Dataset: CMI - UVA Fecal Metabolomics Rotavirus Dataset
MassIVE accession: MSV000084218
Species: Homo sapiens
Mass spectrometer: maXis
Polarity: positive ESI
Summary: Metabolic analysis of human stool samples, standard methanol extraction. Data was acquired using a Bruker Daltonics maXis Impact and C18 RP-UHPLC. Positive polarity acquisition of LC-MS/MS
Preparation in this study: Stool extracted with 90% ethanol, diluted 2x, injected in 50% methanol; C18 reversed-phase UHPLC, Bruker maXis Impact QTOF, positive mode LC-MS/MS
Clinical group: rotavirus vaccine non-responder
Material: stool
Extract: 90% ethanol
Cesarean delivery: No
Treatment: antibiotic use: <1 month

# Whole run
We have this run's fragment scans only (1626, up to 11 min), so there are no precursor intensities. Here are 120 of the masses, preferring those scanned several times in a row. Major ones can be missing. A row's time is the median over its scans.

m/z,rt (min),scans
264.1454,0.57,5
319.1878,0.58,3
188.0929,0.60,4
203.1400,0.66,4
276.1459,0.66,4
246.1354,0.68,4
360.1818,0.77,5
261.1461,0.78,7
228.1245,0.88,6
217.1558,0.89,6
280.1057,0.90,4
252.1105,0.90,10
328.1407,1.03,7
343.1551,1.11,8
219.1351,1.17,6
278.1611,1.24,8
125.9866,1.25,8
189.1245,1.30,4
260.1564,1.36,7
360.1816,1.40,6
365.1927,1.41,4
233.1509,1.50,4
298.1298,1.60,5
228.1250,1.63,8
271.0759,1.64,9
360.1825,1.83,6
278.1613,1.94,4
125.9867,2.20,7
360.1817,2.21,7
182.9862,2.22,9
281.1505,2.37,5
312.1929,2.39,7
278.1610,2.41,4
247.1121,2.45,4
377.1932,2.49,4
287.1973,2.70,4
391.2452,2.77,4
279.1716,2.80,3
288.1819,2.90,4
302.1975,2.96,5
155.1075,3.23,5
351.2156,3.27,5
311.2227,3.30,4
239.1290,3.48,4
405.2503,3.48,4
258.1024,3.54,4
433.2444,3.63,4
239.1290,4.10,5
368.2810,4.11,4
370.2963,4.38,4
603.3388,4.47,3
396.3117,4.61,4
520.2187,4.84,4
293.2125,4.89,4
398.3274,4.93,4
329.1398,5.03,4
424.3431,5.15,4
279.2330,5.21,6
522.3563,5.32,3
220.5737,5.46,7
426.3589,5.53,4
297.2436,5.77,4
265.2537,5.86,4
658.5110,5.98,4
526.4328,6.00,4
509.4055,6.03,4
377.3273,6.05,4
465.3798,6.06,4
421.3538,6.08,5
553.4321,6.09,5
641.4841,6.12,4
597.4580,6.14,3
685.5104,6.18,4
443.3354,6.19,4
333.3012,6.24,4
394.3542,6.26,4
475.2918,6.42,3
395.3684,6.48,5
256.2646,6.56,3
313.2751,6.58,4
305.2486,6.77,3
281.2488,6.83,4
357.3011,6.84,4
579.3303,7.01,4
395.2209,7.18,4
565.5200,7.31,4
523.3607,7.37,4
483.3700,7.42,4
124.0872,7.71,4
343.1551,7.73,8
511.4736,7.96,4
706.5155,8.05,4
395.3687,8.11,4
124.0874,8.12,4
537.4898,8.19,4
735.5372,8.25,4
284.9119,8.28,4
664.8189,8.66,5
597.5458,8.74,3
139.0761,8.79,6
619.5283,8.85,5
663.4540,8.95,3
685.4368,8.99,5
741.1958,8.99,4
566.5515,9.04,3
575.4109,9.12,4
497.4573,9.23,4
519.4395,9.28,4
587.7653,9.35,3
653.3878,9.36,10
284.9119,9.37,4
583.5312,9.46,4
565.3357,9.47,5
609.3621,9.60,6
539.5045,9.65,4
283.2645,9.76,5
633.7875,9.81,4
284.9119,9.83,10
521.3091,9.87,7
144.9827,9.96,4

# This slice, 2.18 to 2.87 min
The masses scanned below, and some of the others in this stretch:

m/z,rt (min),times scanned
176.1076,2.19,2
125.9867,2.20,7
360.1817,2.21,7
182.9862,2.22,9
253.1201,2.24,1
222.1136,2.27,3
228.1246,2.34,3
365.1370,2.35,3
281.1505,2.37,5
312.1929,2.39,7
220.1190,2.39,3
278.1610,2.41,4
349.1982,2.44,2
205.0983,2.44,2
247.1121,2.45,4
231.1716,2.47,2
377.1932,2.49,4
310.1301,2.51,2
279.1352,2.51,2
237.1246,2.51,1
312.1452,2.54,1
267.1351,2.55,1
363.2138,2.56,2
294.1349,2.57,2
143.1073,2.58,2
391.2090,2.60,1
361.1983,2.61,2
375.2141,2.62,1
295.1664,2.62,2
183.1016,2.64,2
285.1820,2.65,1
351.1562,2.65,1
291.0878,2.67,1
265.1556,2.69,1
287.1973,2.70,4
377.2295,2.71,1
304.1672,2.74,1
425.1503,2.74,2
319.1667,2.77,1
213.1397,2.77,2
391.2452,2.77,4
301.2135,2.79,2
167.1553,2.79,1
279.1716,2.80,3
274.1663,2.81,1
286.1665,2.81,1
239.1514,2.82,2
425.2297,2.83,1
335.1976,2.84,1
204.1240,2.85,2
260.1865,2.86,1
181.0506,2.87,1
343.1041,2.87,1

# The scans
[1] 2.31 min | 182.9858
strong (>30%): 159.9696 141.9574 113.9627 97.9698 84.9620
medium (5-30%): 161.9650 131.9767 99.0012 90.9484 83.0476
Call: Likely inorganic or metal-containing ion. (p = 0.65)

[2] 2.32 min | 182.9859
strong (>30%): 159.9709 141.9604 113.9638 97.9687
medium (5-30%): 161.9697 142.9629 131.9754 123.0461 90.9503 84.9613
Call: Likely inorganic or metal-containing ion. (p = 0.80)

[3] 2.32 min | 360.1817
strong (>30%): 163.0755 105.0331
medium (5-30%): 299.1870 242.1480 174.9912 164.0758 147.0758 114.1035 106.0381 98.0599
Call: Ion formula C20H26NO5+; adduct and structure open. (p = 0.99). Likely class: Benzene and substituted derivatives.
Peak assignments: 98.0599 C5H8NO+; 105.0331 C7H5O+; 163.0755 C10H11O2+ loss of C10H15NO3

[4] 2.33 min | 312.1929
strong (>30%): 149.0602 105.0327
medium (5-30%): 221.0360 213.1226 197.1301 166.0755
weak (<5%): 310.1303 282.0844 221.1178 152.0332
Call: Likely Val-pro-pro, CC(C)C(N)C(=O)N1CCCC1C(=O)N1CCCC1C(=O)O or a close isomer (C15H25N3O4, [M+H]+). (p = 0.75).
Peak assignments: 105.0327 C5H3N3+•; 149.0602 C9H9O2+ loss of C6H17N3O2; 213.1226 C10H17N2O3+ loss of C5H9NO

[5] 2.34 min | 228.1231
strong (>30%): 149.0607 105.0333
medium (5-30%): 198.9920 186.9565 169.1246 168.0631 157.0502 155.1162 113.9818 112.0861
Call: Ion formula probably C11H18NO4+. (p = 0.59).
Chance of each structure for C11H14O4 [M+NH4]+: 2-(2-Hydroxyethoxy)ethyl benzoate, O=C(OCCOCCO)c1ccccc1 11%; not listed 89%
Peak assignments: 105.0333 C7H5O+; 113.9818 C3NO4+ loss of C8H18; 149.0607 C9H9O2+; 157.0502 C7H9O4+ loss of C4H9N

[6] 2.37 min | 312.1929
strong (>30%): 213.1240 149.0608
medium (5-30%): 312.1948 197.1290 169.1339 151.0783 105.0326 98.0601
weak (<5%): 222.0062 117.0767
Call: Likely Val-pro-pro, CC(C)C(N)C(=O)N1CCCC1C(=O)N1CCCC1C(=O)O or a close isomer (C15H25N3O4, [M+H]+). (p = 0.79). Likely class: Polypeptides.
Peak assignments: 98.0601 C5H8NO+; 105.0326 C5H3N3+•; 149.0608 C9H9O2+ loss of C6H17N3O2; 169.1339 C9H17N2O+ loss of C6H9NO3; 197.1290 C10H17N2O2+ loss of C5H9NO2; 213.1240 C10H17N2O3+ loss of C5H9NO; 312.1948 C15H26N3O4+ (precursor)

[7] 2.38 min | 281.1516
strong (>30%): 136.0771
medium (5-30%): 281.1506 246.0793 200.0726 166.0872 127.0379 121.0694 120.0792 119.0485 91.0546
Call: Ion formula C14H21N2O4+; adduct and structure open.

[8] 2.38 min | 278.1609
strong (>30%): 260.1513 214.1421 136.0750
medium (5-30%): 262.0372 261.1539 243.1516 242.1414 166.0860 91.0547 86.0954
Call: C12H24NO6+; most likely C12H23NO6 as [M+H]+. No structure assigned. This scan alone may not settle the call. (p = 0.92).
Peak assignments: 91.0547 C7H7+; 136.0750 C8H10NO+; 166.0860 C9H12NO2+; 260.1513 C12H22NO5+ loss of H2O

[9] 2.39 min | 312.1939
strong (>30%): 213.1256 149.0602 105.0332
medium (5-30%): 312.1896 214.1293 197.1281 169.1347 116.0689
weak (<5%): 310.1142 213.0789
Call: Likely Val-pro-pro, CC(C)C(N)C(=O)N1CCCC1C(=O)N1CCCC1C(=O)O or a close isomer (C15H25N3O4, [M+H]+). (p = 0.76).
Peak assignments: 105.0332 C7H5O+; 149.0602 C9H9O2+ loss of C6H17N3O2; 169.1347 C9H17N2O+ loss of C6H9NO3; 197.1281 C10H17N2O2+ loss of C5H9NO2; 213.1256 C13H15N3+•; 312.1896 C15H26N3O4+ (precursor)

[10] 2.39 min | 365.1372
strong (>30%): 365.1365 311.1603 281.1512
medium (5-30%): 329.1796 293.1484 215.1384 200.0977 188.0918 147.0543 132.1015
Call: Ion formula probably C20H22NaO5+. This scan alone may not settle the call.

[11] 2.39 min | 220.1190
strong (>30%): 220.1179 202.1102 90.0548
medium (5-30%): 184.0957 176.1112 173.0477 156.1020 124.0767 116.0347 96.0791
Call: Tentatively pantothenic acid, CC(C)(CO)C(O)C(=O)NCCC(=O)O (C9H17NO5, [M+H]+).

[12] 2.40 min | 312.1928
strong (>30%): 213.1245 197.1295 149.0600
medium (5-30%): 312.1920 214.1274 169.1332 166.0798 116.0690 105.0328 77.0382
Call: Likely Val-pro-pro, CC(C)C(N)C(=O)N1CCCC1C(=O)N1CCCC1C(=O)O or a close isomer (C15H25N3O4, [M+H]+). (p = 0.81). Likely class: Polypeptides.
Peak assignments: 77.0382 C6H5+; 149.0600 C9H9O2+ loss of C6H17N3O2; 169.1332 C9H17N2O+ loss of C6H9NO3; 197.1295 C10H17N2O2+ loss of C5H9NO2; 213.1245 C10H17N2O3+ loss of C5H9NO; 312.1920 C15H26N3O4+ (precursor)

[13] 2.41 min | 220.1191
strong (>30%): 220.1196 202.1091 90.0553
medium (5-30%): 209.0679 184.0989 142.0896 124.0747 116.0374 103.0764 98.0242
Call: Ion formula C9H18NO5+; adduct and structure open. This scan alone may not settle the call.

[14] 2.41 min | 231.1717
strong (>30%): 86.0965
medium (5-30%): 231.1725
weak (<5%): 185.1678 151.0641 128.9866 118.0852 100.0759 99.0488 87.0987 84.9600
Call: Likely ValylIsoleucine, CCC(C)C(NC(=O)C(N)C(C)C)C(=O)O or a close isomer (C11H22N2O3, [M+H]+). (p = 0.72). Likely class: Carboxylic acids and derivatives. This scan alone may not settle the call.
Peak assignments: 86.0965 C5H12N+ loss of C6H11NO3; 231.1725 C11H23N2O3+ (precursor)

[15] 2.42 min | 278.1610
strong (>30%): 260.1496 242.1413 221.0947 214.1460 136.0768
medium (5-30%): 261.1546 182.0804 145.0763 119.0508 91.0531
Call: Ion formula C12H24NO6+; adduct and structure open. This scan alone may not settle the call.

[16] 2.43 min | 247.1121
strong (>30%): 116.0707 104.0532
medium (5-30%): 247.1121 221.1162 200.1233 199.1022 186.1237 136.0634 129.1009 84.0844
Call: C10H19N2O3S+; most likely C10H18N2O3S as [M+H]+. No structure assigned. (p = 0.83). Likely class: Carboxylic acids and derivatives.
Chance of each structure for C10H18N2O3S [M+H]+: Methionylproline, CSCCC(N)C(=O)N1CCCC1C(=O)O 38%; not listed 62%
Peak assignments: 104.0532 C4H10NS+ loss of C6H9NO3; 116.0707 C5H10NO2+ loss of C5H9NOS; 247.1121 C10H19N2O3S+ (precursor)

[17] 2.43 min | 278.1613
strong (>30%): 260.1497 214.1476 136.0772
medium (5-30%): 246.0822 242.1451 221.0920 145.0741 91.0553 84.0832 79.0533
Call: Ion formula C12H24NO6+; adduct and structure open. This scan alone may not settle the call. Much of the strong signal is not assigned to this ion.

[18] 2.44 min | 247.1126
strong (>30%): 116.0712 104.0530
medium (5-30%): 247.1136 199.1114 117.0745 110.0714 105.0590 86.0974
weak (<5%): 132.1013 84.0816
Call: Likely Methionylproline, CSCCC(N)C(=O)N1CCCC1C(=O)O or a close isomer (C10H18N2O3S, [M+H]+). (p = 0.72). Likely class: Carboxylic acids and derivatives.
Peak assignments: 84.0816 C5H10N+ loss of C5H9NO3S; 86.0974 C5H12N+ loss of C5H7NO3S; 104.0530 C4H10NS+ loss of C6H9NO3; 116.0712 C5H10NO2+ loss of C5H9NOS; 132.1013 C6H14NO2+ loss of C4H5NOS; 247.1136 C10H19N2O3S+ (precursor)

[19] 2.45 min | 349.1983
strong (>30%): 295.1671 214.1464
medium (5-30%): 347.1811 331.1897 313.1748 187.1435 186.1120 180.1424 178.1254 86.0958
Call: C15H29N2O7+; most likely C15H28N2O7 as [M+H]+. No structure assigned. This scan alone may not settle the call. (p = 0.80).
Peak assignments: 86.0958 C5H12N+; 186.1120 C9H16NO3+ loss of C6H13NO4; 187.1435 C9H19N2O2+ loss of C6H10O5; 214.1464 C14H18N2+•; 295.1671 C15H23N2O4+ loss of 3 H2O; 313.1748 C15H25N2O5+ loss of 2 H2O

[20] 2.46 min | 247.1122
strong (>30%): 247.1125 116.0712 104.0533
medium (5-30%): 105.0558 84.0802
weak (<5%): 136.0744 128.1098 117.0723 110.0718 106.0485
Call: Likely Methionylproline, CSCCC(N)C(=O)N1CCCC1C(=O)O or a close isomer (C10H18N2O3S, [M+H]+). (p = 0.72). Likely class: Carboxylic acids and derivatives.
Peak assignments: 84.0802 C5H10N+ loss of C5H9NO3S; 104.0533 C4H10NS+ loss of C6H9NO3; 116.0712 C5H10NO2+ loss of C5H9NOS; 247.1125 C10H19N2O3S+ (precursor)

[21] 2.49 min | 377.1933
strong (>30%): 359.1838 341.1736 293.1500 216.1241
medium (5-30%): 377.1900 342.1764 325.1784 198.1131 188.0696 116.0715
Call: C16H29N2O8+; most likely C16H28N2O8 as [M+H]+. No structure assigned. (p = 0.87). Likely class: Carboxylic acids and derivatives.
Chance of each structure for C16H28N2O8 [M+H]+: CC(C)C(NCC(=O)C(O)C(O)C(O)CO)C(=O)N1CCCC1C(=O)O (in silico) 9%; CC(C)C(NCC1(O)OC(CO)C(O)C1O)C(=O)N1CCCC1C(=O)O (in silico) 5%; not listed 86%
Peak assignments: 116.0715 C5H10NO2+; 198.1131 C10H16NO3+ loss of C6H13NO5; 216.1241 C10H18NO4+ loss of C6H11NO4; 293.1500 C15H21N2O4+; 341.1736 C16H25N2O6+ loss of 2 H2O; 359.1838 C16H27N2O7+ loss of H2O; 377.1900 C16H29N2O8+ (precursor)

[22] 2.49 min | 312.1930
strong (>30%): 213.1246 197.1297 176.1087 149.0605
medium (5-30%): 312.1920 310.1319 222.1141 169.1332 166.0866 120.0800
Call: Likely Val-pro-pro, CC(C)C(N)C(=O)N1CCCC1C(=O)N1CCCC1C(=O)O or a close isomer (C15H25N3O4, [M+H]+). (p = 0.75).
Chance of each structure for C15H25N3O4 [M+H]+: Val-pro-pro, CC(C)C(N)C(=O)N1CCCC1C(=O)N1CCCC1C(=O)O 43%; Pro-Val-Pro, CC(C)C(NC(=O)C1CCCN1)C(=O)N1CCCC1C(=O)O 6%; CCCC(N)C(=O)N1CCCC1C(=O)N1CCCC1C(=O)O (in silico) 3%; not listed 48%
Peak assignments: 149.0605 C9H9O2+ loss of C6H17N3O2; 166.0866 C9H12NO2+ loss of C6H14N2O2; 169.1332 C9H17N2O+ loss of C6H9NO3; 197.1297 C10H17N2O2+ loss of C5H9NO2; 213.1246 C10H17N2O3+ loss of C5H9NO; 222.1141 C12H16NO3+ loss of C3H10N2O; 312.1920 C15H26N3O4+ (precursor)

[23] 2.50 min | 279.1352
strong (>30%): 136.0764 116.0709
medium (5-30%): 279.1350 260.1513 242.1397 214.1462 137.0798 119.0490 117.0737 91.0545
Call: Tentative: tyrosyl-proline (C14H18N2O4, [M+H]+), NC(Cc1ccc(O)cc1)C(=O)N1CCCC1C(=O)O, or a close isomer. (Organic acids and derivatives / Carboxylic acids and derivatives).
Peak assignments: 91.0545 C7H7+ loss of C7H12N2O4; 116.0709 C5H10NO2+ loss of C9H9NO2; 119.0490 C8H7O+ loss of C6H12N2O3; 136.0764 C8H10NO+ loss of C6H9NO3; 279.1350 C14H19N2O4+ (precursor)

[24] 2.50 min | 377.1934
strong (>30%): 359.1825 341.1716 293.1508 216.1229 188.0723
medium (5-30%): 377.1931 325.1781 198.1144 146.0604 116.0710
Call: C16H29N2O8+; most likely C16H28N2O8 as [M+H]+. No structure assigned. (p = 0.91). Likely class: Carboxylic acids and derivatives.
Peak assignments: 116.0710 C5H10NO2+; 146.0604 C9H8NO+; 216.1229 C10H18NO4+ loss of C6H11NO4; 293.1508 C15H21N2O4+; 341.1716 C16H25N2O6+ loss of 2 H2O; 359.1825 C16H27N2O7+ loss of H2O; 377.1931 C16H29N2O8+ (precursor)

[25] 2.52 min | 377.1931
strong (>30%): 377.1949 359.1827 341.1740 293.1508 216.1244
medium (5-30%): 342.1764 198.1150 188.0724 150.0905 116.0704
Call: C16H29N2O8+; most likely C16H28N2O8 as [M+H]+. No structure assigned. (p = 0.91). Likely class: Carboxylic acids and derivatives.
Peak assignments: 116.0704 C5H10NO2+; 198.1150 C13H14N2+•; 216.1244 C10H18NO4+ loss of C6H11NO4; 293.1508 C15H21N2O4+; 359.1827 C16H27N2O7+ loss of H2O; 377.1949 C16H29N2O8+ (precursor)

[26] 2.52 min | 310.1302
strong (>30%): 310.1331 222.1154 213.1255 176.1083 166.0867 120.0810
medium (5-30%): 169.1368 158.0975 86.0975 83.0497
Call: C15H20NO6+; most likely C15H19NO6 as [M+H]+. No structure assigned. (p = 0.92). Likely class: Carboxylic acids and derivatives.
Chance of each structure for C15H19NO6 [M+H]+: CC(=O)OC(C)C(NC(Cc1ccccc1)C(=O)O)C(=O)O 12%; not listed 88%
Peak assignments: 83.0497 C5H7O+; 86.0975 C5H12N+; 120.0810 C8H10N+ loss of C7H10O6; 158.0975 C11H12N+ loss of C4H8O6; 166.0867 C9H12NO2+ loss of C6H8O4; 176.1083 C11H14NO+ loss of C4H6O5

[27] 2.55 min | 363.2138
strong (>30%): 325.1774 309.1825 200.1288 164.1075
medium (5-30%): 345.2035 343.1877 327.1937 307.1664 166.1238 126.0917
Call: C16H31N2O7+; most likely C16H30N2O7 as [M+H]+. No structure assigned. (p = 0.80).
Peak assignments: 126.0917 C7H12NO+; 164.1075 C10H14NO+; 166.1238 C10H16NO+ loss of C6H15NO6; 200.1288 C10H18NO3+ loss of C6H13NO4; 309.1825 C16H25N2O4+ loss of 3 H2O; 327.1937 C16H27N2O5+ loss of 2 H2O; 345.2035 C16H29N2O6+ loss of H2O

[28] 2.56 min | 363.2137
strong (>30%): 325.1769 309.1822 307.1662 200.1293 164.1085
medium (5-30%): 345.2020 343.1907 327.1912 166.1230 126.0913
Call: C16H31N2O7+; most likely C16H30N2O7 as [M+H]+. No structure assigned. (p = 0.81).
Peak assignments: 126.0913 C7H12NO+; 166.1230 C10H16NO+ loss of C6H15NO6; 200.1293 C10H18NO3+ loss of C6H13NO4; 309.1822 C16H25N2O4+ loss of 3 H2O; 327.1912 C16H27N2O5+ loss of 2 H2O; 345.2020 C16H29N2O6+ loss of H2O

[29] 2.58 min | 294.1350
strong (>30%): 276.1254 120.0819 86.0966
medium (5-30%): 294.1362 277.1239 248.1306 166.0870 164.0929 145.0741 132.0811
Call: Ion formula C15H20NO5+; adduct and structure open. (p = 0.99).
Peak assignments: 86.0966 C5H12N+; 120.0819 C8H10N+ loss of C7H10O5; 132.0811 C9H10N+ loss of C6H10O5; 164.0929 C6H14NO4+ loss of C9H6O; 166.0870 C9H12NO2+ loss of C6H8O3; 294.1362 C15H20NO5+ (precursor)

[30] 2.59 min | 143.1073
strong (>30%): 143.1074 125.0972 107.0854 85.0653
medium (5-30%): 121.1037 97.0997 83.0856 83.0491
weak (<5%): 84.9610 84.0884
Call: C8H15O2+; most likely C8H14O2 as [M+H]+. No structure assigned. (p = 0.78).
Peak assignments: 83.0491 C5H7O+ loss of C3H8O; 83.0856 C6H11+ loss of C2H4O2; 85.0653 C5H9O+ loss of C3H6O; 107.0854 C8H11+ loss of 2 H2O; 125.0972 C8H13O+ loss of H2O; 143.1074 C8H15O2+ (precursor)

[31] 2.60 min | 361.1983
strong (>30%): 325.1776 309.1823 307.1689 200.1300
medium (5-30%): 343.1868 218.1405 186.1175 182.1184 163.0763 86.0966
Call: C16H29N2O7+; most likely C16H28N2O7 as [M+H]+. No structure assigned.

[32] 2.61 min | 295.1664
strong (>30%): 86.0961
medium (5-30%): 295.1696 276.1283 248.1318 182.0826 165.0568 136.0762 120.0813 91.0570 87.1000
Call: C15H23N2O4+; most likely C15H22N2O4 as [M+H]+. No structure assigned. This scan alone may not settle the call. (p = 0.87).
Chance of each structure for C15H22N2O4 [M+H]+: H-Leu-Tyr-OH, CC(C)CC(N)C(=O)NC(Cc1ccc(O)cc1)C(=O)O 32%; Ile-Tyr, CCC(C)C(N)C(=O)NC(Cc1ccc(O)cc1)C(=O)O 9%; not listed 59%
Peak assignments: 86.0961 C5H12N+; 120.0813 C8H10N+ loss of C7H13NO4; 136.0762 C8H10NO+ loss of C7H13NO3; 182.0826 C9H12NO3+ loss of C6H11NO

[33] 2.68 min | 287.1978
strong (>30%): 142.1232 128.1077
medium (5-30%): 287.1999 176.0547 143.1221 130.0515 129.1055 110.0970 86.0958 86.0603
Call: C14H27N2O4+; most likely C14H26N2O4 as [M+H]+. No structure assigned. (p = 0.91). Likely class: Carboxylic acids and derivatives.
Peak assignments: 86.0603 C4H8NO+; 86.0958 C5H12N+; 110.0970 C7H12N+ loss of C7H15NO4; 128.1077 C7H14NO+ loss of C7H13NO3; 142.1232 C8H16NO+ loss of C6H11NO3; 287.1999 C14H27N2O4+ (precursor)

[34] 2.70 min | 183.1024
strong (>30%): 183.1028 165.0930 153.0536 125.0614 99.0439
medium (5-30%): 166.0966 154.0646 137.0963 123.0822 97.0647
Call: Ion formula C10H15O3+; adduct and structure open. This scan alone may not settle the call.

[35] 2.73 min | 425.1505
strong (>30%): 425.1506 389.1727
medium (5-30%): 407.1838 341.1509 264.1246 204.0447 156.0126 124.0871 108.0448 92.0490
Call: C18H25N4O6S+; most likely C18H24N4O6S as [M+H]+. No structure assigned. (p = 0.79).
Chance of each structure for C18H24N4O6S [M+H]+: Cc1cc(C)nc(NS(=O)(=O)c2ccc(NC3OC(C)C(O)C(O)C3O)cc2)n1 (in silico) 13%; not listed 87%
Peak assignments: 92.0490 C6H6N+; 108.0448 C6H6NO+; 124.0871 C6H10N3+; 156.0126 C6H6NO2S+; 264.1246 C14H18NO4+ loss of C4H7N3O2S; 425.1506 C18H25N4O6S+ (precursor)

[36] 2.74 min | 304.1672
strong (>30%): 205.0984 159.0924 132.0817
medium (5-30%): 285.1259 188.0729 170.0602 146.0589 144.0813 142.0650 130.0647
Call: Tentatively tryptophylvaline, CC(C)C(NC(=O)C(N)Cc1c[nH]c2ccccc12)C(=O)O or a related isomer (C16H21N3O3, [M+H]+). (p = 0.54). Likely class: Carboxylic acids and derivatives.
Peak assignments: 130.0647 C9H8N+ loss of C7H14N2O3; 132.0817 C9H10N+ loss of C7H12N2O3; 142.0650 C10H8N+ loss of C6H14N2O3; 144.0813 C10H10N+ loss of C6H12N2O3; 159.0924 C10H11N2+ loss of C6H11NO3; 170.0602 C11H8NO+ loss of C5H14N2O2; 205.0984 C11H13N2O2+ loss of C5H9NO

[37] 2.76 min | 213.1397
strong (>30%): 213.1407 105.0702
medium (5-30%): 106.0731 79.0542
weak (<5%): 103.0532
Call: Low-mass fragments fit 105.0702 C8H9+, 79.0542 C6H7+.

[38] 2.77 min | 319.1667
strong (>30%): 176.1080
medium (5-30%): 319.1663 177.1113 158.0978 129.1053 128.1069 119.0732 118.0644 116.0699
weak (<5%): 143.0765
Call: Ion formula probably C17H23N2O4+. (p = 0.74). Likely class: Carboxylic acids and derivatives.
Peak assignments: 116.0699 C5H10NO2+; 118.0644 C8H8N+; 119.0732 C8H9N+•; 128.1069 C7H14NO+ loss of C10H9NO3; 176.1080 C11H14NO+ loss of C6H9NO3; 319.1663 C17H23N2O4+ (precursor)

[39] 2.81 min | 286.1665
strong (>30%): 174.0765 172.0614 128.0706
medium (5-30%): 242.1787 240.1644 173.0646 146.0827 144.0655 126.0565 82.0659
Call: Ion formula probably C14H24NO5+. (p = 0.83).
Peak assignments: 82.0659 C5H8N+; 128.0706 C6H10NO2+ loss of C8H14O3; 144.0655 C6H10NO3+ loss of C8H14O2; 172.0614 C7H10NO4+ loss of C7H14O; 174.0765 C7H12NO4+ loss of C7H12O

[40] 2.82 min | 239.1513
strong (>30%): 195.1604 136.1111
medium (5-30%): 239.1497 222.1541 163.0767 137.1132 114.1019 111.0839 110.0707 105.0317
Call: Ion formula C11H19N4O2+; adduct and structure open. This scan alone may not settle the call. (p = 0.96).
Peak assignments: 105.0317 C5H3N3+•; 110.0707 C5H8N3+ loss of C6H11NO2; 114.1019 C5H12N3+ loss of C6H7NO2; 195.1604 C10H19N4+ loss of CO2; 239.1497 C11H19N4O2+ (precursor)

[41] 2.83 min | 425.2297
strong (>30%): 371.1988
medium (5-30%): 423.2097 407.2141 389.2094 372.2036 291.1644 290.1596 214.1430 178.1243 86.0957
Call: C21H33N2O7+; most likely C21H32N2O7 as [M+H]+. No structure assigned. (p = 0.86).
Peak assignments: 86.0957 C5H12N+; 214.1430 C11H20NO3+; 290.1596 C13H24NO6+ loss of C8H9NO; 371.1988 C21H27N2O4+ loss of 3 H2O; 389.2094 C21H29N2O5+ loss of 2 H2O

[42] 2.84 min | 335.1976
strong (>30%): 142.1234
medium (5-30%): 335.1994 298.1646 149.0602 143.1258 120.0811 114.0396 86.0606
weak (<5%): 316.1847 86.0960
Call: C18H27N2O4+; most likely C18H26N2O4 as [M+H]+. No structure assigned. (p = 0.84). Likely class: Carboxylic acids and derivatives.
Peak assignments: 86.0606 C4H8NO+; 120.0811 C8H10N+; 142.1234 C8H16NO+ loss of C10H11NO3; 149.0602 C9H9O2+ loss of C9H18N2O2; 335.1994 C18H27N2O4+ (precursor)

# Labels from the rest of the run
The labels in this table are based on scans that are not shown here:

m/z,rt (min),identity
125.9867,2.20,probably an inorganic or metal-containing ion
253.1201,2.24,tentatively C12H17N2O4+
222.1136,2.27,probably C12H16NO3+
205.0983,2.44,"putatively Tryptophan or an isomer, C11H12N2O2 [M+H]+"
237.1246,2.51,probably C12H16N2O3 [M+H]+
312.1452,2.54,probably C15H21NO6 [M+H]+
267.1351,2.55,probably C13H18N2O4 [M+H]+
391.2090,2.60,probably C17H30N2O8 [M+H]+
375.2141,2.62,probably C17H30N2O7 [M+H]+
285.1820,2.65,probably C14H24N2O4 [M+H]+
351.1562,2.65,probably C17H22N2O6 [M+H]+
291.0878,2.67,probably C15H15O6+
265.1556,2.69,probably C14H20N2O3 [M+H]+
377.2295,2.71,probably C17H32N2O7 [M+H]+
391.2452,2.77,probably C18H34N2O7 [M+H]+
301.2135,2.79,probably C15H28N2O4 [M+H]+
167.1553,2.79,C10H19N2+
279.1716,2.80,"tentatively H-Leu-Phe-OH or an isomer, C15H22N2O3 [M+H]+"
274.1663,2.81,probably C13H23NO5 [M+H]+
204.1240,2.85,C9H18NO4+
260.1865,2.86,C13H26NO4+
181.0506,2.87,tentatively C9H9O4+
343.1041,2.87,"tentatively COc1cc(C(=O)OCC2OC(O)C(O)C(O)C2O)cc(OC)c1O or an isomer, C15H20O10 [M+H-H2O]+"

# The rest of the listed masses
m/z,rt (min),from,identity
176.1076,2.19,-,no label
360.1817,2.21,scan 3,C20H26NO5+
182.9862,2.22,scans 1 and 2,probably an inorganic or metal-containing ion
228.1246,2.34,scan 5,tentatively C11H18NO4+
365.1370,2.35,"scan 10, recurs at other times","tentatively C20H22NaO5+ (perhaps background, or a peak's tail)"
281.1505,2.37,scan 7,probably C14H21N2O4+
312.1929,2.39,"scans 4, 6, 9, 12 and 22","likely Val-pro-pro or an isomer, C15H25N3O4 [M+H]+"
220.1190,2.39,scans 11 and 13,"tentatively pantothenic acid, C9H17NO5 [M+H]+"
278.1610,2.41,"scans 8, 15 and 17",probably C12H23NO6 [M+H]+
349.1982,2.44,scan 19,probably C15H28N2O7 [M+H]+
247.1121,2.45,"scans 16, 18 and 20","likely Methionylproline or an isomer, C10H18N2O3S [M+H]+"
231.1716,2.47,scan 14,"likely ValylIsoleucine or an isomer, C11H22N2O3 [M+H]+"
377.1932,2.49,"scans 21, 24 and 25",probably C16H28N2O8 [M+H]+
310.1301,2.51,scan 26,probably C15H19NO6 [M+H]+
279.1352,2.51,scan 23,"tentatively tyrosyl-proline or an isomer, C14H18N2O4 [M+H]+"
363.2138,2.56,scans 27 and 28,probably C16H30N2O7 [M+H]+
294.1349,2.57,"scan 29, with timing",probably [M+H-H2O]+ of the molecule that gives 312.1452 (C15H21NO6)
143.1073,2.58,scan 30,probably C8H14O2 [M+H]+
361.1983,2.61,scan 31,probably C16H28N2O7 [M+H]+
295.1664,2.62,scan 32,probably C15H22N2O4 [M+H]+
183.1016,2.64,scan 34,probably C10H15O3+
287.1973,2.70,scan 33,probably C14H26N2O4 [M+H]+
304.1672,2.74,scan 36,"tentatively tryptophylvaline or an isomer, C16H21N3O3 [M+H]+"
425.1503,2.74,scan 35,probably C18H24N4O6S [M+H]+
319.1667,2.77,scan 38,tentatively C17H23N2O4+
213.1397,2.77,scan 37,no label
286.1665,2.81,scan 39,tentatively C14H24NO5+
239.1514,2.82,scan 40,probably C11H19N4O2+
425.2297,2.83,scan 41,probably C21H32N2O7 [M+H]+
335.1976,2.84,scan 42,probably C18H26N2O4 [M+H]+

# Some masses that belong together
- At 2.54 min, 2 masses probably come from one molecule, C15H21NO6: 312.1452 [M+H]+ and 294.1349 [M+H-H2O]+.